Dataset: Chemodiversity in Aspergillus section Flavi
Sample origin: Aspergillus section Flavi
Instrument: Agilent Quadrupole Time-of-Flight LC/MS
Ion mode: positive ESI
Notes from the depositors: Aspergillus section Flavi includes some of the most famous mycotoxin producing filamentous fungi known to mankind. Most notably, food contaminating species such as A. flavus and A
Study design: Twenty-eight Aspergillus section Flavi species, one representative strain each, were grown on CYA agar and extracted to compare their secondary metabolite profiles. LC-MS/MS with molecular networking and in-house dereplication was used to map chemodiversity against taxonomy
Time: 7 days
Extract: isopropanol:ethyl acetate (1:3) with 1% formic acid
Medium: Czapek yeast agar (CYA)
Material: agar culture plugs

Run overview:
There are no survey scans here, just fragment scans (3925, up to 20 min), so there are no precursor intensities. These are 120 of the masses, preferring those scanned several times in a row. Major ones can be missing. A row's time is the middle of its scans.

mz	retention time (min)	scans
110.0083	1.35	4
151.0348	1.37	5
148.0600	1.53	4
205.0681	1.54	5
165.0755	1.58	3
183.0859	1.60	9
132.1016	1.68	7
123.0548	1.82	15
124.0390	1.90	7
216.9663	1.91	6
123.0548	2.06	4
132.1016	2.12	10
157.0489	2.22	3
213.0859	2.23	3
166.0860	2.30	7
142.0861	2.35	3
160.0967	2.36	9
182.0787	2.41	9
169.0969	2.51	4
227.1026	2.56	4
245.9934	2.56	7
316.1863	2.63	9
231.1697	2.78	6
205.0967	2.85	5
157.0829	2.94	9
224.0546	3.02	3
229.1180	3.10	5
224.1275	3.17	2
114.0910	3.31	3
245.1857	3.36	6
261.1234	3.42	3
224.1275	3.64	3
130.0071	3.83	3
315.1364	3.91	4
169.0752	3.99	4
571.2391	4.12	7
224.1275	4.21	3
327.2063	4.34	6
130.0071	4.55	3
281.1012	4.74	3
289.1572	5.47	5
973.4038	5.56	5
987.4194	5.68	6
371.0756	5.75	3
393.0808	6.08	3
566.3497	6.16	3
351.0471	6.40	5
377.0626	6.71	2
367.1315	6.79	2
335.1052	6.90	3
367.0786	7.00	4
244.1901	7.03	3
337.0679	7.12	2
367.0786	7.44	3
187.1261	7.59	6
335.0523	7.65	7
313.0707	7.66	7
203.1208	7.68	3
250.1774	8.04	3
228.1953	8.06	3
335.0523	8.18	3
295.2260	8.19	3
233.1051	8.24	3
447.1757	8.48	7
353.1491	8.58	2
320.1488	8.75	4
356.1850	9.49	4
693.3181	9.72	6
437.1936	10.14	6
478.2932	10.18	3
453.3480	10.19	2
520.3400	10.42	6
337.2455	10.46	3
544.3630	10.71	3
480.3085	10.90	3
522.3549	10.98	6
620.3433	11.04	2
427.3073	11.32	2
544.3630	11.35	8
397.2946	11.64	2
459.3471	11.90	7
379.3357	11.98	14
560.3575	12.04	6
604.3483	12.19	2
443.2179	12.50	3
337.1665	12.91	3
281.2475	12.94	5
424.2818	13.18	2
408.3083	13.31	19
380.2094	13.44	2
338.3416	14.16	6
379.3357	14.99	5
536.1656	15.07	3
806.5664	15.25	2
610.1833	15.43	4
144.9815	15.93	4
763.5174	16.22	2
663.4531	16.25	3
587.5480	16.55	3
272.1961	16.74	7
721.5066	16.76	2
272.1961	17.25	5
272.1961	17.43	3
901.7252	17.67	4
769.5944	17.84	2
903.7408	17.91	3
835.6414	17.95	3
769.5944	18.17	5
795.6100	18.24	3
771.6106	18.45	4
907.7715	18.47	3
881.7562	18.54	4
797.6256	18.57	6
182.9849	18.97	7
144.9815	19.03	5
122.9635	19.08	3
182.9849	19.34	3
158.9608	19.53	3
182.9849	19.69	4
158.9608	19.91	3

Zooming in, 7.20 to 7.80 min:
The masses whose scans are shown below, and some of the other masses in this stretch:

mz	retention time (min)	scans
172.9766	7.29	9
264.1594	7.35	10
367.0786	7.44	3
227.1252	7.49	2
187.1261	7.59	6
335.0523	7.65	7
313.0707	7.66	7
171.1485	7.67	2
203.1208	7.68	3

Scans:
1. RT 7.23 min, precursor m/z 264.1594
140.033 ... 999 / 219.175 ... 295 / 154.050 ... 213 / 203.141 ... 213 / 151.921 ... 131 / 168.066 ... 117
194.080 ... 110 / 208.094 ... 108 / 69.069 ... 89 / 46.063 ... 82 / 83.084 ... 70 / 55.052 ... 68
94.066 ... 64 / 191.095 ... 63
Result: Likely formula C15H21NO3 ([M+H]+, ion C15H22NO3+). This scan alone may not settle the call.
Possible structures for C15H21NO3 [M+H]+ (probability): 0.28 Pyridoxatin, C=CC1CC(C)CC(C)C1c1c(O)ccn(O)c1=O; 0.72 other

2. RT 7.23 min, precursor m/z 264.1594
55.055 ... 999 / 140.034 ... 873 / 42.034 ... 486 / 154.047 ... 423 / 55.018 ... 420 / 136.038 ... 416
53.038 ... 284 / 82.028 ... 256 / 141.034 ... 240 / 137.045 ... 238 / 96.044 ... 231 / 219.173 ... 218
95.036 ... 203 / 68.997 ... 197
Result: Fragment formulas: 140.034 C6H6NO3+, 55.055 C4H7+. Likely formula C15H21NO3 ([M+H]+, ion C15H22NO3+).
Possible structures for C15H21NO3 [M+H]+ (probability): 0.38 Pyridoxatin, C=CC1CC(C)CC(C)C1c1c(O)ccn(O)c1=O; 0.62 other

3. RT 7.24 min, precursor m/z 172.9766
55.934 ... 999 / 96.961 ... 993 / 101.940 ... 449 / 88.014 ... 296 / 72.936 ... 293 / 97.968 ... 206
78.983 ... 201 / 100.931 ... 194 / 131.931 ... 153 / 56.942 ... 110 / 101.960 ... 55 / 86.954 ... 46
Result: Reads as inorganic or metal-containing ion.

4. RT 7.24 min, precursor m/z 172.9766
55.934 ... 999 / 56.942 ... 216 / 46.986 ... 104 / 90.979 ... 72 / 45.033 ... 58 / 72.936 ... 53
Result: Reads as inorganic or metal-containing ion.

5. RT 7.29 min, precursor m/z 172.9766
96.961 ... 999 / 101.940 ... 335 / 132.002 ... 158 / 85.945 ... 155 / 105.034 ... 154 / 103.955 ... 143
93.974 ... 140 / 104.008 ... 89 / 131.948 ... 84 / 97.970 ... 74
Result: Reads as inorganic or metal-containing ion.

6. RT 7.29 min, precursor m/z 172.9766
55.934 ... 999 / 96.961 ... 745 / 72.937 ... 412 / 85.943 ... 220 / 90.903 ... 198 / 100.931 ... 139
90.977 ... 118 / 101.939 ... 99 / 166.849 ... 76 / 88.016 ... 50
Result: Reads as inorganic or metal-containing ion.

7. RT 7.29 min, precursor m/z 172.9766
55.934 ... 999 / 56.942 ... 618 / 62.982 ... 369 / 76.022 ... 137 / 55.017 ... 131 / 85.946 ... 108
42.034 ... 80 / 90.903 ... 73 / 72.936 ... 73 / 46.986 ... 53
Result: Reads as inorganic or metal-containing ion.

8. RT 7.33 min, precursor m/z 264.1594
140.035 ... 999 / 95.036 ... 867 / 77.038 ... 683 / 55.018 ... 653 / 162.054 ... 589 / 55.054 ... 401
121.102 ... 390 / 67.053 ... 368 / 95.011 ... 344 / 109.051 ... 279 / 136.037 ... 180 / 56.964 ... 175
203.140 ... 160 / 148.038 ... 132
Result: Assigned ions: 162.054 C9H8NO2+, 140.035 C6H6NO3+, 77.038 C6H5+, 55.018 C3H3O+. Likely formula C15H21NO3 ([M+H]+, ion C15H22NO3+).
Possible structures for C15H21NO3 [M+H]+ (probability): 0.38 Pyridoxatin, C=CC1CC(C)CC(C)C1c1c(O)ccn(O)c1=O; 0.62 other

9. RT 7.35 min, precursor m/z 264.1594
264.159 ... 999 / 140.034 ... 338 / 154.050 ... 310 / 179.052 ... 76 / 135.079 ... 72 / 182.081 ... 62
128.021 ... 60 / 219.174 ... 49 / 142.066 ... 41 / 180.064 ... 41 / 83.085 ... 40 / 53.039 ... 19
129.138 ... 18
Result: Fragments: 154.050 C7H8NO3+, 140.034 C6H6NO3+. [M+H]+ of C15H21NO3; best candidate, uncertain: Pyridoxatin, C=CC1CC(C)CC(C)C1c1c(O)ccn(O)c1=O. Likely class: Pyridines and derivatives.
Possible structures for C15H21NO3 [M+H]+ (probability): 0.56 Pyridoxatin, C=CC1CC(C)CC(C)C1c1c(O)ccn(O)c1=O; 0.07 CC1CCC2C(C1)c1c(ccn(O)c1=O)OC2(C)C; 0.05 C=C(C)C1CCC(C)CC1c1c(O)ccn(O)c1=O; 0.32 other

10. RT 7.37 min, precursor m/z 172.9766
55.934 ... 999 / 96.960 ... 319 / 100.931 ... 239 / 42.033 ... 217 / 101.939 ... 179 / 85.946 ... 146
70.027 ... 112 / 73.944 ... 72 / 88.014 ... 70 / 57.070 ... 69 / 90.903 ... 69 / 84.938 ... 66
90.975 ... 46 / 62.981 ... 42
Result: Reads as inorganic or metal-containing ion.

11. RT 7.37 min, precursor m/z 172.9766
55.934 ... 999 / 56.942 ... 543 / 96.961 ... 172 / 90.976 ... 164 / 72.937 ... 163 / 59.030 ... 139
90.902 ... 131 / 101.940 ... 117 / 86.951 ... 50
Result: Reads as inorganic or metal-containing ion.

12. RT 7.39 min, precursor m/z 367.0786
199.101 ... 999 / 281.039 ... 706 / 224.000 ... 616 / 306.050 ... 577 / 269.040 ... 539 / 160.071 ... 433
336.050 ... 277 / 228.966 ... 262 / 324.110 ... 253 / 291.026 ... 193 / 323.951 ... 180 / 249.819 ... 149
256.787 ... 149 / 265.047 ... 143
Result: Best ion formula, uncertain: C18H16NaO7+. This scan alone may not settle the call. Much of the strong signal is not assigned to this ion.

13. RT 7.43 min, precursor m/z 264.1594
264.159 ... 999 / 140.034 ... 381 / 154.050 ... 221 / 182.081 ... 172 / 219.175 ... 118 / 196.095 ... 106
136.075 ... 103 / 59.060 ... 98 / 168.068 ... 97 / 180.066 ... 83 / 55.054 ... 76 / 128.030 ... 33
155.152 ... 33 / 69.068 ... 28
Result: Best ion formula, uncertain: C15H22NO3+. This scan alone may not settle the call.

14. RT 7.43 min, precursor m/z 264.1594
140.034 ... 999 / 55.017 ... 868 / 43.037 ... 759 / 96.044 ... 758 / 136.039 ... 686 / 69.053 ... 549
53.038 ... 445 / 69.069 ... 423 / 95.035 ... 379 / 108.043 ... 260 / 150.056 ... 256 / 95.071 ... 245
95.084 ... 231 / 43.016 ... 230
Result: Fragment formulas: 140.034 C6H6NO3+, 136.039 C7H6NO2+, 96.044 C5H6NO+, 55.017 C3H3O+. Likely formula C15H21NO3 ([M+H]+, ion C15H22NO3+).
Possible structures for C15H21NO3 [M+H]+ (probability): 0.43 Pyridoxatin, C=CC1CC(C)CC(C)C1c1c(O)ccn(O)c1=O; 0.57 other

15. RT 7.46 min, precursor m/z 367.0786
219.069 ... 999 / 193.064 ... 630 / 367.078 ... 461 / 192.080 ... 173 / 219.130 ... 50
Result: Best ion formula, uncertain: C18H16NaO7+. This scan alone may not settle the call.

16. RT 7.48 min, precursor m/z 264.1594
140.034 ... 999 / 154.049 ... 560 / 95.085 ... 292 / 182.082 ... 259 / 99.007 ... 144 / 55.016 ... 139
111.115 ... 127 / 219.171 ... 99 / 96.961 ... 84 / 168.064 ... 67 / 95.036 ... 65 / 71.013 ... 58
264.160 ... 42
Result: Best ion formula, uncertain: C15H22NO3+. This scan alone may not settle the call.

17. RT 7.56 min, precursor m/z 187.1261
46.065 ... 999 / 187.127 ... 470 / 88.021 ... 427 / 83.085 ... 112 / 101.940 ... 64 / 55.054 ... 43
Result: Assigned ions: 88.021 C3H6NS+, 83.085 C6H11+, 55.054 C4H7+, 46.065 C2H8N+. [M+H]+ of C9H18N2S, probably 3-cyclohexyl-1,1-dimethylthiourea, CN(C)C(=S)NC1CCCCC1.
Possible structures for C9H18N2S [M+H]+ (probability): 0.79 3-cyclohexyl-1,1-dimethylthiourea, CN(C)C(=S)NC1CCCCC1; 0.21 other

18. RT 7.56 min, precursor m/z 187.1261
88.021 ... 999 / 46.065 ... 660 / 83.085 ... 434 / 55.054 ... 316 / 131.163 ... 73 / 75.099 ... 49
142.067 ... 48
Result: Peaks explained: 88.021 C3H6NS+, 46.065 C2H8N+. [M+H]+ of C9H18N2S, probably 3-cyclohexyl-1,1-dimethylthiourea, CN(C)C(=S)NC1CCCCC1.
Possible structures for C9H18N2S [M+H]+ (probability): 0.78 3-cyclohexyl-1,1-dimethylthiourea, CN(C)C(=S)NC1CCCCC1; 0.22 other

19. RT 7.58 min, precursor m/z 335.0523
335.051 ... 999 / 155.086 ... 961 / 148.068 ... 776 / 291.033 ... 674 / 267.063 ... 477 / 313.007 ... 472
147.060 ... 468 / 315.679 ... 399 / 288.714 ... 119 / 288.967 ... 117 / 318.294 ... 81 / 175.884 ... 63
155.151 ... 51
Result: Best ion formula, uncertain: C17H12NaO6+. Much of the strong signal is not assigned to this ion.

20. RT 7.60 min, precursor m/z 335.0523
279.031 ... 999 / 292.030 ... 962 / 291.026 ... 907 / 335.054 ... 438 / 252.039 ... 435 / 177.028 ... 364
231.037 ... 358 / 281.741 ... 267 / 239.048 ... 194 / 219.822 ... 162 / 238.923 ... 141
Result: Best ion formula, uncertain: C17H12NaO6+.

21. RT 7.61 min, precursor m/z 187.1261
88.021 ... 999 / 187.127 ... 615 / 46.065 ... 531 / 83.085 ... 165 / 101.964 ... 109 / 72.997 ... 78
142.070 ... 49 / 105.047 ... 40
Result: Fragment formulas: 88.021 C3H6NS+, 83.085 C6H11+, 46.065 C2H8N+. [M+H]+ of C9H18N2S, probably 3-cyclohexyl-1,1-dimethylthiourea, CN(C)C(=S)NC1CCCCC1.
Possible structures for C9H18N2S [M+H]+ (probability): 0.78 3-cyclohexyl-1,1-dimethylthiourea, CN(C)C(=S)NC1CCCCC1; 0.22 other

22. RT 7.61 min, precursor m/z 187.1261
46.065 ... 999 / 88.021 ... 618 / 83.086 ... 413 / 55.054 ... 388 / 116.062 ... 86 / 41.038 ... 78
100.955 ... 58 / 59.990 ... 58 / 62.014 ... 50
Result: [M+H]+ of C9H18N2S, probably 3-cyclohexyl-1,1-dimethylthiourea, CN(C)C(=S)NC1CCCCC1.
Possible structures for C9H18N2S [M+H]+ (probability): 0.78 3-cyclohexyl-1,1-dimethylthiourea, CN(C)C(=S)NC1CCCCC1; 0.22 other

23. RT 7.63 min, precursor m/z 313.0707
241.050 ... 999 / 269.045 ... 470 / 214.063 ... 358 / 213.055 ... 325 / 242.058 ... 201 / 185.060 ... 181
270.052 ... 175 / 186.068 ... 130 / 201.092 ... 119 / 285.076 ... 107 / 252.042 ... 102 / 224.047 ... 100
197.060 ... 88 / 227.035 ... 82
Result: Precursor loses CO to 285.076. Assigned product ions: 285.076 C16H13O5+, 213.055 C13H9O3+, 185.060 C12H9O2+. The ion is C17H13O6+.

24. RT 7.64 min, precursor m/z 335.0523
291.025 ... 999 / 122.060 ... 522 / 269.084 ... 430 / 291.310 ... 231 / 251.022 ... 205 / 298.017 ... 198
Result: [M+Na]+ of C17H12O6; best candidate, uncertain: Aflatoxin b1, COc1cc2c(c3oc(=O)c4c(c13)CCC4=O)C1C=COC1O2. Much of the strong signal is not assigned to this ion.

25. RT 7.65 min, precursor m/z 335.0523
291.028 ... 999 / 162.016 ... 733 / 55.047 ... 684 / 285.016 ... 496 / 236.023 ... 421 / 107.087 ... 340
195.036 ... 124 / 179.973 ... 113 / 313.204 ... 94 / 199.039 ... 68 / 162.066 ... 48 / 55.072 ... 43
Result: Best ion formula, uncertain: C17H12NaO6+.

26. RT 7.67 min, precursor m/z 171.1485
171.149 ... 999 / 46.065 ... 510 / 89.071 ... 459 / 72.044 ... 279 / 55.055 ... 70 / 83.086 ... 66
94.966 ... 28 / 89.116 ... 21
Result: Assigned product ions: 89.071 C3H9N2O+, 72.044 C3H6NO+, 46.065 C2H8N+. [M+H]+ of C9H18N2O, probably 3-Cyclohexyl-1,1-dimethylurea, CN(C)C(=O)NC1CCCCC1. Likely class: Organic carbonic acids and derivatives.
Possible structures for C9H18N2O [M+H]+ (probability): 0.74 3-Cyclohexyl-1,1-dimethylurea, CN(C)C(=O)NC1CCCCC1; 0.26 other

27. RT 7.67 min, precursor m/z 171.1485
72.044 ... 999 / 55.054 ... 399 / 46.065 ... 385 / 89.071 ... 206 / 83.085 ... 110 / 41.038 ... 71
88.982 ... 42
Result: Assigned ions: 89.071 C3H9N2O+, 72.044 C3H6NO+, 55.054 C4H7+, 46.065 C2H8N+. [M+H]+ of C9H18N2O, probably 3-Cyclohexyl-1,1-dimethylurea, CN(C)C(=O)NC1CCCCC1. Likely class: Organic carbonic acids and derivatives.
Possible structures for C9H18N2O [M+H]+ (probability): 0.74 3-Cyclohexyl-1,1-dimethylurea, CN(C)C(=O)NC1CCCCC1; 0.26 other

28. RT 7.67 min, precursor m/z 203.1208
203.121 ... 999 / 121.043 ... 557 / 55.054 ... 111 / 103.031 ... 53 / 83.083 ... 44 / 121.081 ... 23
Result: Assigned ions: 121.043 C3H9N2OS+, 55.054 C4H7+. Likely formula C9H18N2OS ([M+H]+, ion C9H19N2OS+).

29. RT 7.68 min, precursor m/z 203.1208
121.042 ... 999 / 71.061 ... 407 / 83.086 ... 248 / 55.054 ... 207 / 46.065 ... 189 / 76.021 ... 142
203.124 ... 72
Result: Fragment formulas: 121.042 C3H9N2OS+, 83.086 C6H11+, 76.021 C2H6NS+, 71.061 C3H7N2+, 55.054 C4H7+, 46.065 C2H8N+. Likely formula C9H18N2OS ([M+H]+, ion C9H19N2OS+).

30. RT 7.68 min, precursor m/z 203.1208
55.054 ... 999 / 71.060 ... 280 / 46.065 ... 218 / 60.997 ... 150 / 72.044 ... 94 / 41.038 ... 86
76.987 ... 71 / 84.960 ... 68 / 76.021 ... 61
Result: Likely formula C9H18N2OS ([M+H]+, ion C9H19N2OS+). This scan alone may not settle the call.

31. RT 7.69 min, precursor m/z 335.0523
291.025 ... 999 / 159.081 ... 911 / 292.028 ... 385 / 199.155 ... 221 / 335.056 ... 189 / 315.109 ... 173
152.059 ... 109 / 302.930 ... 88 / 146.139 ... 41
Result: [M+Na]+ of C17H12O6; best candidate, uncertain: Aflatoxin b1, COc1cc2c(c3oc(=O)c4c(c13)CCC4=O)C1C=COC1O2.

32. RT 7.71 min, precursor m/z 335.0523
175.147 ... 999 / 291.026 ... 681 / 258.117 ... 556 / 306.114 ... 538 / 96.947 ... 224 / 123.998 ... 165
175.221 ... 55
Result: Best ion formula, uncertain: C17H12NaO6+. Much of the strong signal is not assigned to this ion.

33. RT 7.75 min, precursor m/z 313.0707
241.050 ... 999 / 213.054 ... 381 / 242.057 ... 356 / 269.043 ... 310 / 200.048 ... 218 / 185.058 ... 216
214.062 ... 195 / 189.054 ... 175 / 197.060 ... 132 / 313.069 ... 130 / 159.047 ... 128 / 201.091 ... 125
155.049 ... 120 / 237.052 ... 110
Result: Comes out with scan 24, and the two masses fit one molecule, C17H12O6, as [M+Na]+ there and [M+H]+ here. So this ion is probably C17H13O6+.

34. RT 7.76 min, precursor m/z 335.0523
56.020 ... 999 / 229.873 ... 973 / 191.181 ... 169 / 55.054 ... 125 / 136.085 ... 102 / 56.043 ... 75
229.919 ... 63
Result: The ion is C17H12NaO6+. This scan alone may not settle the call. Much of the strong signal is not assigned to this ion.

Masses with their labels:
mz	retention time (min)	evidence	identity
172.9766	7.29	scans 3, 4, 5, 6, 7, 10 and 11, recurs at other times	probably an inorganic or metal-containing ion (perhaps background, or a peak's tail)
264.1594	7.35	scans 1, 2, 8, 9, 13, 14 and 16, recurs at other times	tentatively Pyridoxatin, C15H21NO3 [M+H]+ (perhaps background, or a peak's tail)
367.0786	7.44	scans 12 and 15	tentatively C18H16NaO7+ (the spectrum may be mixed)
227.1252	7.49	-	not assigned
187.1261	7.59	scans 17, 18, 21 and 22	likely 3-cyclohexyl-1,1-dimethylthiourea, C9H18N2S [M+H]+
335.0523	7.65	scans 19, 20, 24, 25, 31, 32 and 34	tentatively Aflatoxin b1, C17H12O6 [M+Na]+ (the spectrum may be mixed)
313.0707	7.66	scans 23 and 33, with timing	probably [M+H]+ of the molecule that gives 335.0523 (tentatively Aflatoxin b1)
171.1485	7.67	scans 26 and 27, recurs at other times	likely 3-Cyclohexyl-1,1-dimethylurea, C9H18N2O [M+H]+ (perhaps background, or a peak's tail)
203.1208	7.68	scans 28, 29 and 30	probably C9H18N2OS [M+H]+

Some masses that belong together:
- At 7.65 min, 2 masses probably come from one molecule, tentatively Aflatoxin b1 (C17H12O6): 335.0523 [M+Na]+ and 313.0707 [M+H]+.